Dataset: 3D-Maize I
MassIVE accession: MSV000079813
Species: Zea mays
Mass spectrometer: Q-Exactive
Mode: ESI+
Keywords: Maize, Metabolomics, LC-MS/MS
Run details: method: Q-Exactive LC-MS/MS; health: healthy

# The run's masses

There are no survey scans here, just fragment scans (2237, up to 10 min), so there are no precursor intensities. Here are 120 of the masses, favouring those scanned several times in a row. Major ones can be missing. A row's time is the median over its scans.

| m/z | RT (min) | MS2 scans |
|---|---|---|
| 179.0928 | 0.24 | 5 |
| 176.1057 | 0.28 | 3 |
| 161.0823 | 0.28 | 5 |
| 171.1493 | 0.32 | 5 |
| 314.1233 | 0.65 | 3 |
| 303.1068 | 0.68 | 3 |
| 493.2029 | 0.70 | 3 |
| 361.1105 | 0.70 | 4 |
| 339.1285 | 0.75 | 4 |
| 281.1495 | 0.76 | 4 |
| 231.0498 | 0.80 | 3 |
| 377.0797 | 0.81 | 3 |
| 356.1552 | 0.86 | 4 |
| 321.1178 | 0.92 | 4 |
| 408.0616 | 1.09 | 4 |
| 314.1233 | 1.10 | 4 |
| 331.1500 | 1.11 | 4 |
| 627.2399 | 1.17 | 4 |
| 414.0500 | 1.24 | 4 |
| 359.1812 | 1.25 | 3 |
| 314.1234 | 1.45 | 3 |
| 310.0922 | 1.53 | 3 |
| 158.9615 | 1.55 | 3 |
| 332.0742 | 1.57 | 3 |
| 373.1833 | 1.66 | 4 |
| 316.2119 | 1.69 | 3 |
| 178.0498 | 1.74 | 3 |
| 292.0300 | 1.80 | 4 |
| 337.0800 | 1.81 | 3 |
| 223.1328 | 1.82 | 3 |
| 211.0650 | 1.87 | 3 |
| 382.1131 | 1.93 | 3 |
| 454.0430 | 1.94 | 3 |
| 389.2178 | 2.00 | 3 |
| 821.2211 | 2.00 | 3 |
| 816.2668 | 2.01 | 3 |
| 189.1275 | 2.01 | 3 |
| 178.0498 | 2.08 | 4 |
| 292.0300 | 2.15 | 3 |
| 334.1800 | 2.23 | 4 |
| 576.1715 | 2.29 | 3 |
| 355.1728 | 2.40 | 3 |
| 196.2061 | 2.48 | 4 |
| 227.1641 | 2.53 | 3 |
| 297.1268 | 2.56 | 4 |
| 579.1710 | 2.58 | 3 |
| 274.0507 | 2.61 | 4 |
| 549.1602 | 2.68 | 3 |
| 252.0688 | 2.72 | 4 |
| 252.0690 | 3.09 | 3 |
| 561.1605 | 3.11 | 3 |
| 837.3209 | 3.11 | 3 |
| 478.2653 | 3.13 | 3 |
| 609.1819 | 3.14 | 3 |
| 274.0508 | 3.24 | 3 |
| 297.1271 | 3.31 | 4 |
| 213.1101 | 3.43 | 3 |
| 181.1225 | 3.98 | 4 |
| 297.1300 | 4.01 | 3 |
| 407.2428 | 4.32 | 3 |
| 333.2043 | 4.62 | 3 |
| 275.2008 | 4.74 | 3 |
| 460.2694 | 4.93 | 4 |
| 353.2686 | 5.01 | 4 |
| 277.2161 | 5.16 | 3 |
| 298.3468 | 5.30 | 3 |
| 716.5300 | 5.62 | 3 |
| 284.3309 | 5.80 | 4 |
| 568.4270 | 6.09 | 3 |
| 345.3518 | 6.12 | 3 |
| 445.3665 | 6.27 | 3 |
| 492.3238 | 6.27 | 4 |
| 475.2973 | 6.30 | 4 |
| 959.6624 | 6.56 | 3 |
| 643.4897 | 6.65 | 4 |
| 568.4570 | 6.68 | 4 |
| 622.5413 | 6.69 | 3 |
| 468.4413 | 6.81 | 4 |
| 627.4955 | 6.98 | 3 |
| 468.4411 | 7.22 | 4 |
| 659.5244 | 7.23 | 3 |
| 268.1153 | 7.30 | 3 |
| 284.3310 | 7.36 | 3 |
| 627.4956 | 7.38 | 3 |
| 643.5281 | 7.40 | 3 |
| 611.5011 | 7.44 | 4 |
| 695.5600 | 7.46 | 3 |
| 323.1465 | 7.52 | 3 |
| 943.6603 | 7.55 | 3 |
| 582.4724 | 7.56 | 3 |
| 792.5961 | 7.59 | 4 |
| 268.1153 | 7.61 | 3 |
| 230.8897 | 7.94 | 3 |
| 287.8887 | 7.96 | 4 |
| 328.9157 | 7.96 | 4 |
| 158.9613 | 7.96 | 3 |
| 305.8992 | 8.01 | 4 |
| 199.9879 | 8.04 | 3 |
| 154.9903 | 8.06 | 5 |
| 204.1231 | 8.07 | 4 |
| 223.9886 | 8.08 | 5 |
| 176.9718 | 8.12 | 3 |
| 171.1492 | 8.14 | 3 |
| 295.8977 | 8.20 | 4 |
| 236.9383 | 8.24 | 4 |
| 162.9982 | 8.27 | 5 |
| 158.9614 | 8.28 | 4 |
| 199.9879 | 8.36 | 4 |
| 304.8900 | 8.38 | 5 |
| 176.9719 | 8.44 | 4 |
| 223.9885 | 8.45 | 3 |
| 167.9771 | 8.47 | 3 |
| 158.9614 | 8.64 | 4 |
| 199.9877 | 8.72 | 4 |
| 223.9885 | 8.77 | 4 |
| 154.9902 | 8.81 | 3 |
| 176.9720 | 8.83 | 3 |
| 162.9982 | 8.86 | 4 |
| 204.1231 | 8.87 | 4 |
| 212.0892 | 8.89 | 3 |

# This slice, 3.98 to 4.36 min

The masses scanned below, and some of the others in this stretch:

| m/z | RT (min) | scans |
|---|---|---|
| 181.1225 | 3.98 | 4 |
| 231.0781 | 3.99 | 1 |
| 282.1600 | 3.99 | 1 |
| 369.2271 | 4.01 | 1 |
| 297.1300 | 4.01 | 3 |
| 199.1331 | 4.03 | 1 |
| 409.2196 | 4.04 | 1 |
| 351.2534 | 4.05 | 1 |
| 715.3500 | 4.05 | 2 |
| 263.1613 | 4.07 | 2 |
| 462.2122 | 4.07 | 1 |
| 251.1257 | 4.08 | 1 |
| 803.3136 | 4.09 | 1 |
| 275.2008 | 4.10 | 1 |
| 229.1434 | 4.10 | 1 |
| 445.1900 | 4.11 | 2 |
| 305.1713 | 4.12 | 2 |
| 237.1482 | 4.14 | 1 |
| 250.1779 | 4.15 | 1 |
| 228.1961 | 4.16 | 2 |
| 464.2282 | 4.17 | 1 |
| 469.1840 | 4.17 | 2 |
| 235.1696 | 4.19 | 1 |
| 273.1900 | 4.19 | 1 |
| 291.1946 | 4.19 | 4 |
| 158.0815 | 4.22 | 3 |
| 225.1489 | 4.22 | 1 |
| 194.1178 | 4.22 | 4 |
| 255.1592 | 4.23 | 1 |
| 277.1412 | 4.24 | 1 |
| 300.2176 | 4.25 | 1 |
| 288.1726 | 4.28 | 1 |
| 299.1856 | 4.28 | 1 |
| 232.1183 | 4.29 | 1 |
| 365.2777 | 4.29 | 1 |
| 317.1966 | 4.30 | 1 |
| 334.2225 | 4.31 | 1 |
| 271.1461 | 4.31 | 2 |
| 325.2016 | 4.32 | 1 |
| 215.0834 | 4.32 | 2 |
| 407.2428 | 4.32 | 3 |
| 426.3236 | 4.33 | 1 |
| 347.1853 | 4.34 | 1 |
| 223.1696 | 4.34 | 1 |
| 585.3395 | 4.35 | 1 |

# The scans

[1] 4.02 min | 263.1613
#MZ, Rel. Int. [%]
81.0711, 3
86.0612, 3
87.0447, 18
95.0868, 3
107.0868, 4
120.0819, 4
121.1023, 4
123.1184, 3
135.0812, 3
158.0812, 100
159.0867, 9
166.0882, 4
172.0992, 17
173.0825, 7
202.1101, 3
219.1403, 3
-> Best ion formula, uncertain: C11H23N2O5+.
Fragment ions: 87.0447 = C4H7O2+; 107.0868 = C8H11+; 158.0812 = C7H12NO3+; 172.0992 = C11H12N2+•
Structure candidates, most likely first: NCCOCCOCCNC(=O)CCCC(=O)O as [M+H]+: 6%; 2-(butanoylamino)-5-ethoxy-5-oxopentanoic acid, CCCC(=O)NC(CCC(=O)OCC)C(=O)O as [M+NH4]+: 6%; other: 88%

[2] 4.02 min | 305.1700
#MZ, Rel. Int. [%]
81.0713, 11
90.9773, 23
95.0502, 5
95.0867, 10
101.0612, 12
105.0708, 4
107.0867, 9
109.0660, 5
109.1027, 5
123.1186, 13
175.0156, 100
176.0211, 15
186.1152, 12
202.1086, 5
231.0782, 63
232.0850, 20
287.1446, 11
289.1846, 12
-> Low-mass fragments fit 107.0867 C8H11+, 95.0867 C7H11+. Formula: undetermined. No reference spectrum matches.

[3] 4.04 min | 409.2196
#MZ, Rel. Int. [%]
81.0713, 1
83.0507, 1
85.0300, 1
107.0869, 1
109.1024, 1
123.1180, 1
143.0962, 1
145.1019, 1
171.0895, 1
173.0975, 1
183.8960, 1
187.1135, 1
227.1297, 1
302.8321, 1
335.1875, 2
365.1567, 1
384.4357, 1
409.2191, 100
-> Low-mass fragments fit 145.1019 C11H13+. Formula: undetermined. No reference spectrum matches.

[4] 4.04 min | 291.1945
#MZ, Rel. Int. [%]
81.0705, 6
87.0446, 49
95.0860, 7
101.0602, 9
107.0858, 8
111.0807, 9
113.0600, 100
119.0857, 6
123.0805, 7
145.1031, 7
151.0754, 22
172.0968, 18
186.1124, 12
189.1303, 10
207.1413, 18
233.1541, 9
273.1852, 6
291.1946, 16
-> Best ion formula, uncertain: C18H27O3+.
Fragment ions: 81.0705 = C6H9+; 87.0446 = C4H7O2+; 95.0860 = C7H11+; 101.0602 = C5H9O2+; 107.0858 = C8H11+; 111.0807 = C7H11O+; 113.0600 = C6H9O2+; 119.0857 = C9H11+; 123.0805 = C8H11O+; 151.0754 = C9H11O2+; 233.1541 = C15H21O2+ (loss of C3H6O); 273.1852 = C18H25O2+ (loss of H2O); 291.1946 = C18H27O3+ (precursor)

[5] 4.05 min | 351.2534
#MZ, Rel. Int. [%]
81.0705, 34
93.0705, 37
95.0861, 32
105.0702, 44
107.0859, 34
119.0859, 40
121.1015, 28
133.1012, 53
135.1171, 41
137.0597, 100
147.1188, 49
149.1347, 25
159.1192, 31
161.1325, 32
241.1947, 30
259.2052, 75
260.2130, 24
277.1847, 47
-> The ion is C21H35O4+.
Fragment ions: 81.0705 = C6H9+; 93.0705 = C7H9+; 95.0861 = C7H11+; 105.0702 = C8H9+; 107.0859 = C8H11+; 119.0859 = C9H11+; 133.1012 = C10H13+; 135.1171 = C10H15+; 137.0597 = C8H9O2+; 161.1325 = C12H17+; 241.1947 = C18H25+; 259.2052 = C18H27O+ (loss of C3H8O3); 260.2130 = C18H28O+•

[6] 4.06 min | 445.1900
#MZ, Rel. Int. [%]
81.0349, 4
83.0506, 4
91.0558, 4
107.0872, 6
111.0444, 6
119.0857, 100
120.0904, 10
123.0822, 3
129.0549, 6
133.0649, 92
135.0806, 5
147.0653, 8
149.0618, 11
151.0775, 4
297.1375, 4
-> Low-mass fragments fit 119.0857 C9H11+, 111.0444 C6H7O2+. Formula: undetermined. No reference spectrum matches.

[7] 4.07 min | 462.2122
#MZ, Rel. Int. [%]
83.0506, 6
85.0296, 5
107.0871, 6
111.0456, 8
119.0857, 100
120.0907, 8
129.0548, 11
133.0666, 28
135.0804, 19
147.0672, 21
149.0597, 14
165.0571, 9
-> C24H32NO8+; most likely C24H28O8 as [M+NH4]+. No structure assigned. A better scan would help confirm this.
Fragment ions: 85.0296 = C4H5O2+; 119.0857 = C9H11+; 129.0548 = C6H9O3+; 135.0804 = C9H11O+; 149.0597 = C9H9O2+

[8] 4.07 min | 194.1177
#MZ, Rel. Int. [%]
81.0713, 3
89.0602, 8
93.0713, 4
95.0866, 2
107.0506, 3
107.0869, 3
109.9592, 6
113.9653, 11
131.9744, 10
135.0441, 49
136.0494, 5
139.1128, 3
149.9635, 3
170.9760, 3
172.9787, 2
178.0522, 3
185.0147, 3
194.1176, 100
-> The ion is C11H16NO2+. A better scan would help confirm this.
Fragment ions: 95.0866 = C7H11+ (loss of C4H5NO2); 135.0441 = C8H7O2+ (loss of C3H9N); 139.1128 = C9H15O+ (loss of C2HNO); 194.1176 = C11H16NO2+ (precursor)

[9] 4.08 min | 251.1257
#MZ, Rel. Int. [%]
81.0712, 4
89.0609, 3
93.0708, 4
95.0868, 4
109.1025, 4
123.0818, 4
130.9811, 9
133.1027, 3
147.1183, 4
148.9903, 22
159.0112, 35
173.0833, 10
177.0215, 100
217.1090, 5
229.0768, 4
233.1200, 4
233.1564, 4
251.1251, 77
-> The ion is C12H20NaO4+. Another ion of the same compound would help confirm this. Some main peaks are unassigned, so the spectrum may be mixed.

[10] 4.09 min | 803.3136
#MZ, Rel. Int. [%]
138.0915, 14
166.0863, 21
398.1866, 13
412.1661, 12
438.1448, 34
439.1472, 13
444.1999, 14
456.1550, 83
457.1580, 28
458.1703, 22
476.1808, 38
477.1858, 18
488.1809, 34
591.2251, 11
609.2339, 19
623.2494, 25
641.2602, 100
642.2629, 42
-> C41H47N4O13+; most likely C41H46N4O13 as [M+H]+. No structure assigned.
Fragment ions: 138.0915 = C8H12NO+; 166.0863 = C9H12NO2+; 398.1866 = C25H24N3O2+; 412.1661 = C25H22N3O3+; 438.1448 = C26H20N3O4+; 444.1999 = C19H30N3O9+; 456.1550 = C26H22N3O5+

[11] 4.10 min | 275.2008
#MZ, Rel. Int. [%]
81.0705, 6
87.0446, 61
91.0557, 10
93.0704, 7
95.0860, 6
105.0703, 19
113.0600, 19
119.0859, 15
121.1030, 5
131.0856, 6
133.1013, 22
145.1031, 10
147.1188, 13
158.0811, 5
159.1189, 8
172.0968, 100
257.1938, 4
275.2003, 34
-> The ion is C18H27O2+.
Fragment ions: 81.0705 = C6H9+; 87.0446 = C4H7O2+; 93.0704 = C7H9+; 95.0860 = C7H11+; 105.0703 = C8H9+; 113.0600 = C6H9O2+; 119.0859 = C9H11+; 131.0856 = C10H11+; 133.1013 = C10H13+; 275.2003 = C18H27O2+ (precursor)

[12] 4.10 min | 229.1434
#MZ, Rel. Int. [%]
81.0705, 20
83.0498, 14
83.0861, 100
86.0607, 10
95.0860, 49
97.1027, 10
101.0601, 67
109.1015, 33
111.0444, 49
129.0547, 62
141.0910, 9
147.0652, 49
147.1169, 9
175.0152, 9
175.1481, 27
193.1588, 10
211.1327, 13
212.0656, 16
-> C12H21O4+; most likely C12H20O4 as [M+H]+. No structure assigned.
Fragment ions: 81.0705 = C6H9+; 83.0498 = C5H7O+; 83.0861 = C6H11+; 95.0860 = C7H11+; 101.0601 = C5H9O2+; 109.1015 = C8H13+; 111.0444 = C6H7O2+; 129.0547 = C6H9O3+; 141.0910 = C8H13O2+ (loss of C4H8O2); 147.0652 = C6H11O4+ (loss of C6H10); 147.1169 = C11H15+; 211.1327 = C12H19O3+ (loss of H2O)
Structure candidates for C12H20O4 [M+H]+, most likely first: 1,8-dioxacyclotetradecane-2,7-dione, O=C1CCCCC(=O)OCCCCCCO1: 10%; 2-pentyl-1,3-dioxonane-4,9-dione, CCCCCC1OC(=O)CCCCC(=O)O1: 7%; other: 83%

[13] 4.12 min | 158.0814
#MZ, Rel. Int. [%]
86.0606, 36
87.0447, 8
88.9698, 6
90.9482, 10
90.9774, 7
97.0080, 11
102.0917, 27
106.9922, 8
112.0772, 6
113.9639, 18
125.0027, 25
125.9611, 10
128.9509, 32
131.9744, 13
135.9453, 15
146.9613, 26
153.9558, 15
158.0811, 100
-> Best ion formula, uncertain: C7H12NO3+. Another ion of the same compound would help confirm this.

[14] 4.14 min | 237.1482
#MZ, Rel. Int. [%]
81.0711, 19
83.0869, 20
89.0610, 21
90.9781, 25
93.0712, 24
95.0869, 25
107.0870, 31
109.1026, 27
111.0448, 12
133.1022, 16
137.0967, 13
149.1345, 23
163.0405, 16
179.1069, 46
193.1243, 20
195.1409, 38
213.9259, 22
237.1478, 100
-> The ion is C14H21O3+. A better scan would help confirm this.

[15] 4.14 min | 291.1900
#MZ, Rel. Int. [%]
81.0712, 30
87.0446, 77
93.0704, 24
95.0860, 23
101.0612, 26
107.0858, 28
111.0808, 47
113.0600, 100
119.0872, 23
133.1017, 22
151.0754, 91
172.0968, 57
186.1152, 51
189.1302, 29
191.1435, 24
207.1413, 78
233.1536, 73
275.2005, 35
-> Low-mass fragments fit 133.1017 C10H13+, 107.0858 C8H11+, 95.0860 C7H11+, 93.0704 C7H9+, 87.0446 C4H7O2+. Formula: undetermined. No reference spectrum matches.

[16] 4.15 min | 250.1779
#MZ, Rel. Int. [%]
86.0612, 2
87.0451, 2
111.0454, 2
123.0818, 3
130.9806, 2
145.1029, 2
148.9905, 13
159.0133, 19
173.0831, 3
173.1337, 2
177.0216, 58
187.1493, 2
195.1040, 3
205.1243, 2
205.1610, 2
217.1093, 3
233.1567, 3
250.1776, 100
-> The ion is C13H25NNaO2+. Another ion of the same compound would help confirm this.

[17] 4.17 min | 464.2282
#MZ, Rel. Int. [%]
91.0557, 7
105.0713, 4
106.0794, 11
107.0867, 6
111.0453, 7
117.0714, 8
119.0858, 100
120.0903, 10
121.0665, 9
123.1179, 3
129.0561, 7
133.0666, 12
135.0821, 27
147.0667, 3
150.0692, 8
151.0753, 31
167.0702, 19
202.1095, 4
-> C24H34NO8+; most likely C24H30O8 as [M+NH4]+. No structure assigned. A better scan would help confirm this.
Fragment ions: 107.0867 = C8H11+; 111.0453 = C6H7O2+; 119.0858 = C9H11+; 151.0753 = C9H11O2+; 167.0702 = C9H11O3+

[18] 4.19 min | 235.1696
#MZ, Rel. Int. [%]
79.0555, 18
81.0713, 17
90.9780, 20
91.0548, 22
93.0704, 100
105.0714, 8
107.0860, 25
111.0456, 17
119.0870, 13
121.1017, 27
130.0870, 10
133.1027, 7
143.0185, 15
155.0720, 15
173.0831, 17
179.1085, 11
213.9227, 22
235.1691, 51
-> The ion is C15H23O2+.
Fragment ions: 91.0548 = C7H7+; 93.0704 = C7H9+; 107.0860 = C8H11+; 235.1691 = C15H23O2+ (precursor)

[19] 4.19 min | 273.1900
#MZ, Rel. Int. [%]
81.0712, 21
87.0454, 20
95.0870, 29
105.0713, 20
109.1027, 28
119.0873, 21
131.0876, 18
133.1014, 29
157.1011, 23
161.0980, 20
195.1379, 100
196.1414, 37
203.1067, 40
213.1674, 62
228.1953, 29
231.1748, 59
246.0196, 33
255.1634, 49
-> Formula: undetermined. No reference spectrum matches.

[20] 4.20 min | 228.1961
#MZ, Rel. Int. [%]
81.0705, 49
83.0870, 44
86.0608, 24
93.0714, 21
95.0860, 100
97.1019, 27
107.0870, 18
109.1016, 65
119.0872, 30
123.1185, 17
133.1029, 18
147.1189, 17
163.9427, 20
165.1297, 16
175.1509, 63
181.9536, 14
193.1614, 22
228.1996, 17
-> The ion is C13H26NO2+. A better scan would help confirm this.

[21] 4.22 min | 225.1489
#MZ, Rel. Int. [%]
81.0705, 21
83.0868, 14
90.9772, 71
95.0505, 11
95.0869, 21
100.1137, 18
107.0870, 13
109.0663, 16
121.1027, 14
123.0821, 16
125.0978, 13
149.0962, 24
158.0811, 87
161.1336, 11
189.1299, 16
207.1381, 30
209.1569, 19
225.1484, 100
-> The ion is C13H21O3+. A better scan would help confirm this.

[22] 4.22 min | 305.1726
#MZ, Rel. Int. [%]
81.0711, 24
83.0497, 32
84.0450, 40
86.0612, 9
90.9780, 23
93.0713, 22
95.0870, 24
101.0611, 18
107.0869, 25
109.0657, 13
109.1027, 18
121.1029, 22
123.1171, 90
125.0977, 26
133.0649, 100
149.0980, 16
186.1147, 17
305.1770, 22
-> Best ion formula, uncertain: C16H26NaO4+.
Fragment ions: 81.0711 = C6H9+; 83.0497 = C5H7O+; 107.0869 = C8H11+; 109.0657 = C7H9O+; 133.0649 = C9H9O+

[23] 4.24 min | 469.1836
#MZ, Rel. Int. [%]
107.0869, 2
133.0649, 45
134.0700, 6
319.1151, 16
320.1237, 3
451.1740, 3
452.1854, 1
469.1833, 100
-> Comes out with scan 17, and the two masses fit one molecule, C24H30O8, as [M+NH4]+ there and [M+Na]+ here. The ion is then C24H30NaO8+.
Fragment ions: 107.0869 = C8H11+; 133.0649 = C9H9O+; 319.1151 = C15H20NaO6+; 451.1740 = C24H28NaO7+ (loss of H2O); 469.1833 = C24H30NaO8+ (precursor)

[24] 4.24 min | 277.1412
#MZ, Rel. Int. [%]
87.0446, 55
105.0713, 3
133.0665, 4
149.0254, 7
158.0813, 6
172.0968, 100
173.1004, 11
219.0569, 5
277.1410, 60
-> Best ion formula, uncertain: C14H22NaO4+. Another ion of the same compound would help confirm this.

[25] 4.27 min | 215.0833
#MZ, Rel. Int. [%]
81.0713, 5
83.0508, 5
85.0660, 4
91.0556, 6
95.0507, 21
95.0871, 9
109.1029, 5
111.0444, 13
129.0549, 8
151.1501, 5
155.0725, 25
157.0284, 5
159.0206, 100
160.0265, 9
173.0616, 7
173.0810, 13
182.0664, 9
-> Mass differences fit C4H8 to 159.0206. Low-mass fragments fit 111.0444 C6H7O2+. Formula: undetermined. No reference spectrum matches.

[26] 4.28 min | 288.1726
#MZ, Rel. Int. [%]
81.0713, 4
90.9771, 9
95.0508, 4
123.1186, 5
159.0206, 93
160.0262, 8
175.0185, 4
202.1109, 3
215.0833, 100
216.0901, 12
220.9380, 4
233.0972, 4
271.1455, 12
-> Best ion formula, uncertain: C14H27NO3P+. Another ion of the same compound would help confirm this.
Fragment ions: 159.0206 = C6H8O3P+; 215.0833 = C10H16O3P+ (loss of C4H11N); 271.1455 = C14H24O3P+ (loss of NH3)

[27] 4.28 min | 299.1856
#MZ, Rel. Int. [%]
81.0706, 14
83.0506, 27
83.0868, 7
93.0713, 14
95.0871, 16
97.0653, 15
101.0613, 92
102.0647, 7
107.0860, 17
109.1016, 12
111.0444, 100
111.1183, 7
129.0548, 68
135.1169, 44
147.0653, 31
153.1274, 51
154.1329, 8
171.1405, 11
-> The ion is C16H27O5+.
Fragment ions: 81.0706 = C6H9+; 97.0653 = C6H9O+; 107.0860 = C8H11+; 109.1016 = C8H13+; 111.0444 = C6H7O2+; 129.0548 = C6H9O3+; 135.1169 = C10H15+; 147.0653 = C6H11O4+; 153.1274 = C10H17O+

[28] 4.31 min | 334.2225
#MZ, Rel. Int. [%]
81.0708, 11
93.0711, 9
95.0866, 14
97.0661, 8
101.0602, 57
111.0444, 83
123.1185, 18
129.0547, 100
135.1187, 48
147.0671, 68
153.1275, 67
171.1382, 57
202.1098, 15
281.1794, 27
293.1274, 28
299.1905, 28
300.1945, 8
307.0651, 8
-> C16H32NO6+; most likely C16H28O6 as [M+NH4]+. No structure assigned.
Fragment ions: 81.0708 = C6H9+; 93.0711 = C7H9+; 95.0866 = C7H11+; 97.0661 = C6H9O+; 101.0602 = C5H9O2+; 111.0444 = C6H7O2+; 129.0547 = C6H9O3+; 153.1275 = C10H17O+; 171.1382 = C10H19O2+
Structure candidates for C16H28O6 [M+NH4]+, most likely first: O=C(O)CCCCCCCCCOC(=O)CCCCC(=O)O (in silico): 17%; other: 83%

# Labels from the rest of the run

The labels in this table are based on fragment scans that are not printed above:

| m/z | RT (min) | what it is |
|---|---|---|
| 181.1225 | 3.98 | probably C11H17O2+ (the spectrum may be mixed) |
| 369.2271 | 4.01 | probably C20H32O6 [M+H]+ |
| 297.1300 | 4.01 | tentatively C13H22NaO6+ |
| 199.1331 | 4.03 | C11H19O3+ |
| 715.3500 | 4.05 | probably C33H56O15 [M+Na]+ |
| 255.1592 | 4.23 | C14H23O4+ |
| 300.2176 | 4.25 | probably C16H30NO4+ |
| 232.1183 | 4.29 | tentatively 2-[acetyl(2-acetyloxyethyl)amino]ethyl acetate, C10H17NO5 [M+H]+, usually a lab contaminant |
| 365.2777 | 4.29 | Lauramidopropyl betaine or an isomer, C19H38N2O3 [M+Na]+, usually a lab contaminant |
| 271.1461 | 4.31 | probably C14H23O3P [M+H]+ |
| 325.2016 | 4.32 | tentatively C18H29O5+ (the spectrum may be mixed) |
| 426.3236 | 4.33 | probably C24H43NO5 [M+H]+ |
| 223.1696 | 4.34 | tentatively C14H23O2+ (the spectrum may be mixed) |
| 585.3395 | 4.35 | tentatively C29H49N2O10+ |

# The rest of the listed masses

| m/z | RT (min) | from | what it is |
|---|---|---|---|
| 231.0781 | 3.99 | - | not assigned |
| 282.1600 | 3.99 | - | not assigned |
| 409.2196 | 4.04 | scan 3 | not assigned |
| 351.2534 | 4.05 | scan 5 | C21H35O4+ |
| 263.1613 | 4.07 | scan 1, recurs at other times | tentatively C11H23N2O5+ (perhaps background, or a peak's tail) |
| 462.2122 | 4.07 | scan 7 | probably C24H28O8 [M+NH4]+ |
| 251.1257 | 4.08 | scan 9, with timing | probably [M+Na]+ of the molecule that gives 229.1434 (C12H20O4) |
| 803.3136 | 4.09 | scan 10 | probably C41H46N4O13 [M+H]+ |
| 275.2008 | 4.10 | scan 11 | C18H27O2+ |
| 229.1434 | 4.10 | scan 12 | probably C12H20O4 [M+H]+ |
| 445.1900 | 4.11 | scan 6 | not assigned |
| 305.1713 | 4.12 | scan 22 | tentatively C16H26NaO4+ |
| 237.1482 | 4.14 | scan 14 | probably C14H21O3+ |
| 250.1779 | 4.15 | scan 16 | probably C13H25NNaO2+ |
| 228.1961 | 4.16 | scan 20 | probably C13H26NO2+ |
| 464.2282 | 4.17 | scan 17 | probably C24H30O8 [M+NH4]+ |
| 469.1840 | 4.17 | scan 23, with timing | probably [M+Na]+ of the molecule that gives 464.2282 (C24H30O8) |
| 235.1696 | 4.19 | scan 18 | C15H23O2+ |
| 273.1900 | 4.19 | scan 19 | not assigned |
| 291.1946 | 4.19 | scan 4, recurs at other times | tentatively C18H27O3+ (perhaps background, or a peak's tail) |
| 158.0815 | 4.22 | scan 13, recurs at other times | tentatively C7H12NO3+ (perhaps background, or a peak's tail) |
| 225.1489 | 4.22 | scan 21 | probably C13H21O3+ |
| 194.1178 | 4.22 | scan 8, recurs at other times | probably C11H16NO2+ (perhaps background, or a peak's tail) |
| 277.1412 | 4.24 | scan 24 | tentatively C14H22NaO4+ |
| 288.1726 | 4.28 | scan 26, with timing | probably [M+NH4]+ of the molecule that gives 271.1461 (C14H23O3P) |
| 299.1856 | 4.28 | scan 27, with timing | probably [M+H-H2O]+ of the molecule that gives 334.2225 (C16H28O6) |
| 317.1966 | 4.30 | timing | probably [M+H]+ of the molecule that gives 334.2225 (C16H28O6) |
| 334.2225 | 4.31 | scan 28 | probably C16H28O6 [M+NH4]+ |
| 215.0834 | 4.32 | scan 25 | not assigned |
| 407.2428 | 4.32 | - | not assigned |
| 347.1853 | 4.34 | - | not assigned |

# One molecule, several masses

- At 4.10 min, 2 masses probably come from one molecule, C12H20O4: 229.1434 [M+H]+ and 251.1257 [M+Na]+.
- At 4.17 min, 2 masses probably come from one molecule, C24H30O8: 464.2282 [M+NH4]+ and 469.1840 [M+Na]+.
- At 4.31 min, 3 masses probably come from one molecule, C16H28O6: 334.2225 [M+NH4]+, 317.1966 [M+H]+ and 299.1856 [M+H-H2O]+.
- At 4.31 min, 2 masses probably come from one molecule, C14H23O3P: 271.1461 [M+H]+ and 288.1726 [M+NH4]+.